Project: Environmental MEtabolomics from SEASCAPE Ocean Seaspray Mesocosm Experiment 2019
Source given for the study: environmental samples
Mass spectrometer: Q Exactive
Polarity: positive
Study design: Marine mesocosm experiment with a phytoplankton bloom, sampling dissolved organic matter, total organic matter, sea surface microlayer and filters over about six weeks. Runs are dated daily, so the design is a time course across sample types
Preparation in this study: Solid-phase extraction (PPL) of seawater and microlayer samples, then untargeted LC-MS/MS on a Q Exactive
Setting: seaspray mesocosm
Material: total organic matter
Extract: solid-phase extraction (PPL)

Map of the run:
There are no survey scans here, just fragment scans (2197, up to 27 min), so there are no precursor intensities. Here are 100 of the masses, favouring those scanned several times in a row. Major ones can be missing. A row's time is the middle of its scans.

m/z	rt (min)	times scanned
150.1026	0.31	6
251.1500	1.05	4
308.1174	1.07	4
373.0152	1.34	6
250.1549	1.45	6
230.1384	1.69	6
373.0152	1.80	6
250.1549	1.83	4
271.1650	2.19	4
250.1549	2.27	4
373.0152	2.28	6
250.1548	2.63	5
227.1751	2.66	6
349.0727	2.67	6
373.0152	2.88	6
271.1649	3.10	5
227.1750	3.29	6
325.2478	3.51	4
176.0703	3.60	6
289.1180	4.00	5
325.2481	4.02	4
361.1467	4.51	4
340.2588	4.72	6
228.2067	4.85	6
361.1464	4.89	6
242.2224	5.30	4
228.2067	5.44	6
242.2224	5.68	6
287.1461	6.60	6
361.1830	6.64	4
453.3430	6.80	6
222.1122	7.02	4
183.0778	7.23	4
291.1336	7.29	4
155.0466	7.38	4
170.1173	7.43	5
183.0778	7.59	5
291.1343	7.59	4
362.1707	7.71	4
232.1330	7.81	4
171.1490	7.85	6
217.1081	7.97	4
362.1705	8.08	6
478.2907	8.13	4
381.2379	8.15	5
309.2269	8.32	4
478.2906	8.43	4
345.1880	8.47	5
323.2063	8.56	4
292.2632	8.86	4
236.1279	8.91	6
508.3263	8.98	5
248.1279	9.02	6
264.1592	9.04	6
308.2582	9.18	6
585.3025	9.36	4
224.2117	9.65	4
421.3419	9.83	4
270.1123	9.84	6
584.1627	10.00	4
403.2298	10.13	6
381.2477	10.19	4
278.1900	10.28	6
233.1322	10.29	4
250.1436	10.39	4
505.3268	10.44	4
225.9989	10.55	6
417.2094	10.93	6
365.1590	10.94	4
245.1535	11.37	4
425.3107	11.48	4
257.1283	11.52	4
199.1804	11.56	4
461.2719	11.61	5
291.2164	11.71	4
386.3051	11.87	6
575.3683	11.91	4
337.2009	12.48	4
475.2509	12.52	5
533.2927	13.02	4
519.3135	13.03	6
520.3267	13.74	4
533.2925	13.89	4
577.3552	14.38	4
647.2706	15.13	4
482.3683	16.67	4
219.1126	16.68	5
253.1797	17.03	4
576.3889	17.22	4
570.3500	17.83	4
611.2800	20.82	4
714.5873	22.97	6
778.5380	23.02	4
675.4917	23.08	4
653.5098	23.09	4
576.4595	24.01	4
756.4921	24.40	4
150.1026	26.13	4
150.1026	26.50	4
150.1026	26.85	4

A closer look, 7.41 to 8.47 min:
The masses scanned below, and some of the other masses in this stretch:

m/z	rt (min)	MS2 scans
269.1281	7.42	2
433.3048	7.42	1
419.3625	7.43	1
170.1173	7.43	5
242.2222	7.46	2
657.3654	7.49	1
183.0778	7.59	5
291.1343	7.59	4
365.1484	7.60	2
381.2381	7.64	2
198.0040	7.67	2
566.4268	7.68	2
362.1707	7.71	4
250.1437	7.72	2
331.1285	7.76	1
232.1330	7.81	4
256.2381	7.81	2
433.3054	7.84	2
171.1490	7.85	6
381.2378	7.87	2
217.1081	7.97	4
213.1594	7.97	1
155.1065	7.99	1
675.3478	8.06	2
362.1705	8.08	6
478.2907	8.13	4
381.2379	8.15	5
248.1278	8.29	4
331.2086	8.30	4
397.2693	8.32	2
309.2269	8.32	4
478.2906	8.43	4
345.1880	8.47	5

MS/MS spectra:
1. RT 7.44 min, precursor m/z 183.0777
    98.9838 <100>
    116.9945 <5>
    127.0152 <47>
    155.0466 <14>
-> C6H15O4P, seen as [M+H]+; assigned to Triethyl phosphate, CCOP(=O)(OCC)OCC. Confidence 0.98. Class: Organic phosphoric acids and derivatives.
Structure candidates for C6H15O4P [M+H]+, most likely first:
98% Triethyl phosphate, CCOP(=O)(OCC)OCC
2% none of these
Peak assignments:
155.0466: C4H12O4P+
127.0152: C2H8O4P+
98.9838: H4O4P+

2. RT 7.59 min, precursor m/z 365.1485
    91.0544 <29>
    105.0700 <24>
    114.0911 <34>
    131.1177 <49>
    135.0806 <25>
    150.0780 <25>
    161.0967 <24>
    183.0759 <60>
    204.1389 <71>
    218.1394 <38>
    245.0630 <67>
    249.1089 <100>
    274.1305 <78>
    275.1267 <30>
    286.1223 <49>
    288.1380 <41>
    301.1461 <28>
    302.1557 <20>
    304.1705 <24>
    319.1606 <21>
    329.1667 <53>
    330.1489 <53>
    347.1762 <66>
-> Comes out with scan 1, and the two masses fit one molecule, C6H15O4P, as [M+H]+ there and [2M+H]+ here. So this ion is probably C12H31O8P2+.

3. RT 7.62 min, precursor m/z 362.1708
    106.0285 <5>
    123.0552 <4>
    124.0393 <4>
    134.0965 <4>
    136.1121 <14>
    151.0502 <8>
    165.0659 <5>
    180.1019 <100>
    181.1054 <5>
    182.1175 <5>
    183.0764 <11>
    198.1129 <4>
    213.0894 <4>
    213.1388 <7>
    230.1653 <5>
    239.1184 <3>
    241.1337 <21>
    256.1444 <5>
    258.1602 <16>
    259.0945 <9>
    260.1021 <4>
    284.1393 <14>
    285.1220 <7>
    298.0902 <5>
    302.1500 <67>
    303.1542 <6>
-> Best ion formula, uncertain: C18H24N3O5+. Confidence 0.64.
Peak assignments:
302.1500: C16H20N3O3+
284.1393: C16H18N3O2+
258.1602: C15H20N3O+
256.1444: C15H18N3O+
241.1337: C15H17N2O+
230.1653: C14H20N3+
213.1388: C14H17N2+
183.0764: C8H11N2O3+
182.1175: C10H16NO2+
180.1019: C10H14NO2+
165.0659: C8H9N2O2+
151.0502: C7H7N2O2+
136.1121: C9H14N+
134.0965: C9H12N+
124.0393: C6H6NO2+
123.0552: C6H7N2O+
106.0285: C6H4NO+

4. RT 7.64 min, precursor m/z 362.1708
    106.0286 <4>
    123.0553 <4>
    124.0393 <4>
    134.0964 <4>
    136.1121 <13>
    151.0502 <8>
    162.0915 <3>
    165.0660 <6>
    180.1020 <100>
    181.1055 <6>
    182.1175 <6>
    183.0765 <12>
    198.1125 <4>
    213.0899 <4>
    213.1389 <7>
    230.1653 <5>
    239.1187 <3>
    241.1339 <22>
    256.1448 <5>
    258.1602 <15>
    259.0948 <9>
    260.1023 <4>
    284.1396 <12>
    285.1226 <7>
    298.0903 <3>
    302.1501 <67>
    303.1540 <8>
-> Best ion formula, uncertain: C18H24N3O5+. Confidence 0.64.
Peak assignments:
302.1501: C16H20N3O3+
285.1226: C16H17N2O3+
284.1396: C16H18N3O2+
258.1602: C15H20N3O+
256.1448: C15H18N3O+
241.1339: C15H17N2O+
230.1653: C14H20N3+
213.1389: C14H17N2+
198.1125: C10H16NO3+
183.0765: C8H11N2O3+
182.1175: C10H16NO2+
180.1020: C10H14NO2+
165.0660: C8H9N2O2+
151.0502: C7H7N2O2+
136.1121: C9H14N+
134.0964: C9H12N+
123.0553: C6H7N2O+
106.0286: C6H4NO+

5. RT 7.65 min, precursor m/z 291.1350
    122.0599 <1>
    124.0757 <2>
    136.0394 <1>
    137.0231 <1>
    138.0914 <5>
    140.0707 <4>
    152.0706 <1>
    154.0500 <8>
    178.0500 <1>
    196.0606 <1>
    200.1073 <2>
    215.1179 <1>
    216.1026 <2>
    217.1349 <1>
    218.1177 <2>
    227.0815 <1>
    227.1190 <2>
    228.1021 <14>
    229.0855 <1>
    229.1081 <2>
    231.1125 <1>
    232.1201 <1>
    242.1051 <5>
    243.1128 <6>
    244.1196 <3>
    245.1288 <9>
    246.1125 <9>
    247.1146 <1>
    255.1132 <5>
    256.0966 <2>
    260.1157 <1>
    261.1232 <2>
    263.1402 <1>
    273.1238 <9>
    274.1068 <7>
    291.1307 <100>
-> Precursor loses H2O to 273.1238, 2 H2O to 255.1132, CH3NO to 246.1125, CH2O2 to 245.1288. By mass alone: 154.0500 C7H8NO3+, 152.0706 C8H10NO2+, 140.0707 C7H10NO2+, 138.0914 C8H12NO+, 124.0757 C7H10NO+, 122.0599 C7H8NO+.

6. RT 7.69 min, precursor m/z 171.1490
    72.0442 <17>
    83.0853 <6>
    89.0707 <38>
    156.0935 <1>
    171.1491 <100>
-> Ion C9H19N2O+, likely [M+H]+ of C9H18N2O; structure open. Confidence 0.90.
Structure candidates for C9H18N2O [M+H]+, most likely first:
28% 3-Cyclohexyl-1,1-dimethylurea, CN(C)C(=O)NC1CCCCC1
72% none of these
Peak assignments:
171.1491: C9H19N2O+ (precursor)
89.0707: C3H9N2O+
83.0853: C6H11+
72.0442: C3H6NO+

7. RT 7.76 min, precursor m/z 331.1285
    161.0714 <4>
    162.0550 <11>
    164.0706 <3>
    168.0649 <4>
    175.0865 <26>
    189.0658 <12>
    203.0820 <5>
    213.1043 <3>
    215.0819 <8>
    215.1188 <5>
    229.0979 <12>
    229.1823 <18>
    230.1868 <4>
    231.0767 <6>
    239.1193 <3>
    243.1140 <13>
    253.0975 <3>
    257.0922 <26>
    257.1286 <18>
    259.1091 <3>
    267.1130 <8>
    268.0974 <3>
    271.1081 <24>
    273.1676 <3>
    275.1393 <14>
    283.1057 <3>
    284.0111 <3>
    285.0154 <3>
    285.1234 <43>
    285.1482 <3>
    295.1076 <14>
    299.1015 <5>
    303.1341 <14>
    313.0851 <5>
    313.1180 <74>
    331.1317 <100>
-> The ion is C17H19N2O5+. Confidence 0.99.
Peak assignments:
331.1317: C17H19N2O5+ (precursor)
313.1180: C17H17N2O4+
303.1341: C16H19N2O4+
299.1015: C16H15N2O4+
295.1076: C17H15N2O3+
285.1234: C16H17N2O3+
275.1393: C15H19N2O3+
271.1081: C15H15N2O3+
267.1130: C16H15N2O2+
257.1286: C15H17N2O2+
257.0922: C14H13N2O3+
231.0767: C12H11N2O3+
229.0979: C13H13N2O2+
215.0819: C12H11N2O2+
203.0820: C11H11N2O2+
189.0658: C10H9N2O2+
175.0865: C10H11N2O+
168.0649: C8H10NO3+
164.0706: C9H10NO2+
162.0550: C9H8NO2+
161.0714: C9H9N2O+

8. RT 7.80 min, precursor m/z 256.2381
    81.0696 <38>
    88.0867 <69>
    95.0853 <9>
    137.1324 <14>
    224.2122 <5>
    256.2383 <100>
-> Tentative formulas, best first: C14H30N3O+, score 0.86. Top candidate: [M+H]+ of C14H29N3O. Under C14H30N3O+: peaks explained: 224.2122 C13H26N3+, 137.1324 C10H17+, 95.0853 C7H11+, 88.0867 C3H10N3+, 81.0696 C6H9+.

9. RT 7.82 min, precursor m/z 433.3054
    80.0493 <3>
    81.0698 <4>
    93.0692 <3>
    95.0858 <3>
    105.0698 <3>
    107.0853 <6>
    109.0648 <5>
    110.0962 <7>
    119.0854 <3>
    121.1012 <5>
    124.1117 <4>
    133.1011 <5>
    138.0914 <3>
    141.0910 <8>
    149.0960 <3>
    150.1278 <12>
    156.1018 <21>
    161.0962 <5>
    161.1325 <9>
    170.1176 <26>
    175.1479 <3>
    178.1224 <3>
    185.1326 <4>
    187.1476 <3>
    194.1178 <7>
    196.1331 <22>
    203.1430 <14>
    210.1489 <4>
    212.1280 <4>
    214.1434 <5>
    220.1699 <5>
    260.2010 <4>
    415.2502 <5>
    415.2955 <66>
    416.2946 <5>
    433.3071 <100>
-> The ion is C25H41N2O4+. Confidence 0.99.
Peak assignments:
433.3071: C25H41N2O4+ (precursor)
415.2955: C25H39N2O3+
260.2010: C17H26NO+
220.1699: C14H22NO+
214.1434: C11H20NO3+
212.1280: C11H18NO3+
210.1489: C12H20NO2+
203.1430: C14H19O+
196.1331: C11H18NO2+
194.1178: C11H16NO2+
187.1476: C14H19+
185.1326: C14H17+
178.1224: C11H16NO+
175.1479: C13H19+
170.1176: C9H16NO2+
161.1325: C12H17+
161.0962: C11H13O+
156.1018: C8H14NO2+
150.1278: C10H16N+
149.0960: C10H13O+
141.0910: C8H13O2+
138.0914: C8H12NO+
133.1011: C10H13+
124.1117: C8H14N+
121.1012: C9H13+
119.0854: C9H11+
110.0962: C7H12N+
109.0648: C7H9O+
107.0853: C8H11+
105.0698: C8H9+
95.0858: C7H11+
93.0692: C7H9+
81.0698: C6H9+
80.0493: C5H6N+

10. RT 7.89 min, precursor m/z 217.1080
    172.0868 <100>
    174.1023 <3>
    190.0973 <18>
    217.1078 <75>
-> Ion C11H13N4O+, likely [M+H]+ of C11H12N4O; structure open. Confidence 0.95.
Peak assignments:
217.1078: C11H13N4O+ (precursor)
190.0973: C10H12N3O+
172.0868: C10H10N3+

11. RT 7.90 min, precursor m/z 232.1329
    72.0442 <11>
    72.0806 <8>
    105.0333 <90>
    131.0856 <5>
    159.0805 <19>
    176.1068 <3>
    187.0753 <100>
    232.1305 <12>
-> The ion is C14H18NO2+. Confidence 0.99.
Peak assignments:
232.1305: C14H18NO2+ (precursor)
187.0753: C12H11O2+
159.0805: C11H11O+
131.0856: C10H11+
105.0333: C7H5O+
72.0806: C4H10N+
72.0442: C3H6NO+

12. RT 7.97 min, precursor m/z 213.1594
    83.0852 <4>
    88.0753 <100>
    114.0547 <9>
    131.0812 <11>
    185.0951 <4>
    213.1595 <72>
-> Ion C11H21N2O2+, likely [M+H]+ of C11H20N2O2; structure open. Confidence 0.96.
Structure candidates for C11H20N2O2 [M+H]+, most likely first:
43% N-cyclohexylmorpholine-4-carboxamide, O=C(NC1CCCCC1)N1CCOCC1
57% none of these
Peak assignments:
213.1595: C11H21N2O2+ (precursor)
131.0812: C5H11N2O2+
114.0547: C5H8NO2+
88.0753: C4H10NO+

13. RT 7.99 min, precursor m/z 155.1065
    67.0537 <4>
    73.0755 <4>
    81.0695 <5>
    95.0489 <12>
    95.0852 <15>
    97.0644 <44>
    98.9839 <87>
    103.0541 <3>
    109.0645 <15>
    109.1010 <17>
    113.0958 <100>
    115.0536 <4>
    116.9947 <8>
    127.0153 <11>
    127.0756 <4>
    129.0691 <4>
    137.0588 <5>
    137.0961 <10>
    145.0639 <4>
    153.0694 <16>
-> Ion C9H15O2+, likely [M+H]+ of C9H14O2; structure open. Confidence 0.83.
Structure candidates for C9H14O2 [M+H]+, most likely first:
23% non-5-ene-2,4-dione, CCCC=CC(=O)CC(C)=O
10% 4-methyloct-3-ene-2,7-dione, CC(=O)C=C(C)CCC(C)=O
5% 3-ethylideneheptane-2,6-dione, CC=C(CCC(C)=O)C(C)=O
3% non-3-ene-2,7-dione, CCC(=O)CCC=CC(C)=O
59% none of these
Peak assignments:
137.0961: C9H13O+
127.0756: C7H11O2+
113.0958: C7H13O+
109.1010: C8H13+
109.0645: C7H9O+
97.0644: C6H9O+
95.0852: C7H11+
95.0489: C6H7O+
81.0695: C6H9+
67.0537: C5H7+

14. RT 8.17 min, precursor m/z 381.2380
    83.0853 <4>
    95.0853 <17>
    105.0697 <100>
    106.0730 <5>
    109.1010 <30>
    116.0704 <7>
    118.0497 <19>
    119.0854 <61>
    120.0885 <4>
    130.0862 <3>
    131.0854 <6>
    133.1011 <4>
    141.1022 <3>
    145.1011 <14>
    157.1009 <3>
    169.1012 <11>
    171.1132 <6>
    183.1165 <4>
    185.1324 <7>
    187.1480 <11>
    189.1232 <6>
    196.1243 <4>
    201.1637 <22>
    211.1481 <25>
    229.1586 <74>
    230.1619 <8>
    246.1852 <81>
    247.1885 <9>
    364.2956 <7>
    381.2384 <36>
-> Level 4: C20H32N2O5 | [M+H]+.
Peak assignments:
381.2384: C20H33N2O5+ (precursor)
246.1852: C16H24NO+
229.1586: C16H21O+
201.1637: C15H21+
189.1232: C8H17N2O3+
187.1480: C14H19+
185.1324: C14H17+
171.1132: C8H15N2O2+
169.1012: C13H13+
145.1011: C11H13+
133.1011: C10H13+
131.0854: C10H11+
119.0854: C9H11+
118.0497: C4H8NO3+
116.0704: C5H10NO2+
109.1010: C8H13+
105.0697: C8H9+
95.0853: C7H11+
83.0853: C6H11+

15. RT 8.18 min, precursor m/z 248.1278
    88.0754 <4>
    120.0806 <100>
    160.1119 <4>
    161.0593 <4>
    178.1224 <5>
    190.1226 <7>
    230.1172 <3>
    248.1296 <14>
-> Ion C14H18NO3+, likely [M+H]+ of C14H17NO3; structure open. Confidence 0.89.
Structure candidates for C14H17NO3 [M+H]+, most likely first:
20% 2-(3-methylbut-2-enoylamino)-3-phenylpropanoic acid, CC(C)=CC(=O)NC(Cc1ccccc1)C(=O)O
80% none of these
Peak assignments:
248.1296: C14H18NO3+ (precursor)
190.1226: C12H16NO+
178.1224: C11H16NO+
160.1119: C11H14N+
120.0806: C8H10N+

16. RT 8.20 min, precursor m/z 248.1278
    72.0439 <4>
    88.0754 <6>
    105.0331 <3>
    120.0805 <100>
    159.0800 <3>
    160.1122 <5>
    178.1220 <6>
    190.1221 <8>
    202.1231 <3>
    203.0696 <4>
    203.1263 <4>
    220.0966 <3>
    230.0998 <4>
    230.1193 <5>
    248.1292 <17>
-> Ion C14H18NO3+, likely [M+H]+ of C14H17NO3; structure open. Confidence 0.89.
Structure candidates for C14H17NO3 [M+H]+, most likely first:
19% 2-(3-methylbut-2-enoylamino)-3-phenylpropanoic acid, CC(C)=CC(=O)NC(Cc1ccccc1)C(=O)O
81% none of these
Peak assignments:
248.1292: C14H18NO3+ (precursor)
203.0696: C12H11O3+
190.1221: C12H16NO+
178.1220: C11H16NO+
160.1122: C11H14N+
120.0805: C8H10N+
88.0754: C4H10NO+

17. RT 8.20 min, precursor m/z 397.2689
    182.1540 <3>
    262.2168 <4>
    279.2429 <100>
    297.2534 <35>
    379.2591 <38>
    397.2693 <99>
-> Best ion formula, uncertain: C21H37N2O5+. Confidence 0.57.
Peak assignments:
397.2693: C21H37N2O5+ (precursor)
379.2591: C21H35N2O4+
297.2534: C17H33N2O2+
279.2429: C17H31N2O+

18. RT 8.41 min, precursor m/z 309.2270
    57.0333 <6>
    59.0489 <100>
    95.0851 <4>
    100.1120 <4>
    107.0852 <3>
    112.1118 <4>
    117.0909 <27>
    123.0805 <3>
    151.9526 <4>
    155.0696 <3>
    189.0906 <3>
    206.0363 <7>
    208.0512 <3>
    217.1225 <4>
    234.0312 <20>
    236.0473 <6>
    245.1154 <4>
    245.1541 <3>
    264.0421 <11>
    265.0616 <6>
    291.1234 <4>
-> Ion C15H33O6+, likely [M+H]+ of C15H32O6; structure open. Confidence 0.98. Class: Organooxygen compounds.
Peak assignments:
117.0909: C6H13O2+
59.0489: C3H7O+
57.0333: C3H5O+

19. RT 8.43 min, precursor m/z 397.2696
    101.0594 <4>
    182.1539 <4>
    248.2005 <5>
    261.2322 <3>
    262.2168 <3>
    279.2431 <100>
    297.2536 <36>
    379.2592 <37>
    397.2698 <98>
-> Best ion formula, uncertain: C21H37N2O5+. Confidence 0.57.
Peak assignments:
397.2698: C21H37N2O5+ (precursor)
379.2592: C21H35N2O4+
297.2536: C17H33N2O2+
279.2431: C17H31N2O+
248.2005: C16H26NO+
101.0594: C5H9O2+

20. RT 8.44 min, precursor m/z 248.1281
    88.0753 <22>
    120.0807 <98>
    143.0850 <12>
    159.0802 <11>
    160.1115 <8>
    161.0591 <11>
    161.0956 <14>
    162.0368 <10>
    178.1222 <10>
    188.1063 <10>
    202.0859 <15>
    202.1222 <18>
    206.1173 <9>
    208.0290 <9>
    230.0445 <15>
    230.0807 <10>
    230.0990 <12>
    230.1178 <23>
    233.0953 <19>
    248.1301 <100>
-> Ion C14H18NO3+, likely [M+H]+ of C14H17NO3; structure open. Confidence 0.85.
Peak assignments:
248.1301: C14H18NO3+ (precursor)
230.1178: C14H16NO2+
206.1173: C12H16NO2+
202.1222: C13H16NO+
202.0859: C12H12NO2+
188.1063: C12H14NO+
178.1222: C11H16NO+
161.0956: C11H13O+
161.0591: C10H9O2+
160.1115: C11H14N+
159.0802: C11H11O+
143.0850: C11H11+
120.0807: C8H10N+
88.0753: C4H10NO+

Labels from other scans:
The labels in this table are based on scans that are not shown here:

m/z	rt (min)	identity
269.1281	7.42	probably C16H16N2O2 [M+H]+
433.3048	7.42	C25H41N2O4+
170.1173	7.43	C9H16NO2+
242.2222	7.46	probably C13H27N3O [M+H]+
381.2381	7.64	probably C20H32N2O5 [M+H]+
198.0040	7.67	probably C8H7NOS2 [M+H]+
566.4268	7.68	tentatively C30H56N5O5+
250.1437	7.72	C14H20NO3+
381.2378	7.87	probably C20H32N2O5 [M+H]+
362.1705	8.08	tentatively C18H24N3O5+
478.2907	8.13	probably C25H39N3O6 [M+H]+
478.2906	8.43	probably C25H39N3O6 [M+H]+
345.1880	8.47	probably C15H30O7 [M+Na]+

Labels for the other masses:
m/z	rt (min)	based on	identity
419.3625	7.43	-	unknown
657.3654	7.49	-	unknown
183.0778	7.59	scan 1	Triethyl phosphate, C6H15O4P [M+H]+, usually a lab contaminant
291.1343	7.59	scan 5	unknown
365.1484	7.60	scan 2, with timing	probably [2M+H]+ of the molecule that gives 183.0778 (Triethyl phosphate), usually a lab contaminant
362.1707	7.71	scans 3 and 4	tentatively C18H24N3O5+
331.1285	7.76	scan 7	C17H19N2O5+
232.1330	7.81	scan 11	C14H18NO2+
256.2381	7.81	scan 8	unknown
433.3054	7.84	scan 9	C25H41N2O4+
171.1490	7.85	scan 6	probably C9H18N2O [M+H]+
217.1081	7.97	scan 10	probably C11H12N4O [M+H]+
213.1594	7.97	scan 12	probably C11H20N2O2 [M+H]+
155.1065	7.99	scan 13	probably C9H14O2 [M+H]+
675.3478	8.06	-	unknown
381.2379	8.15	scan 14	probably C20H32N2O5 [M+H]+
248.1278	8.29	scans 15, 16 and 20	probably C14H17NO3 [M+H]+
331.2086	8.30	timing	probably [M+Na]+ of the molecule that gives 309.2269 (C15H32O6)
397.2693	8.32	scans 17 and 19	tentatively C21H37N2O5+
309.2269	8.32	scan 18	probably C15H32O6 [M+H]+

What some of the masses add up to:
- At 7.59 min, 2 masses probably come from one molecule, Triethyl phosphate (C6H15O4P), usually a lab contaminant: 183.0778 [M+H]+ and 365.1484 [2M+H]+.
- At 8.32 min, 2 masses probably come from one molecule, C15H32O6: 309.2269 [M+H]+ and 331.2086 [M+Na]+.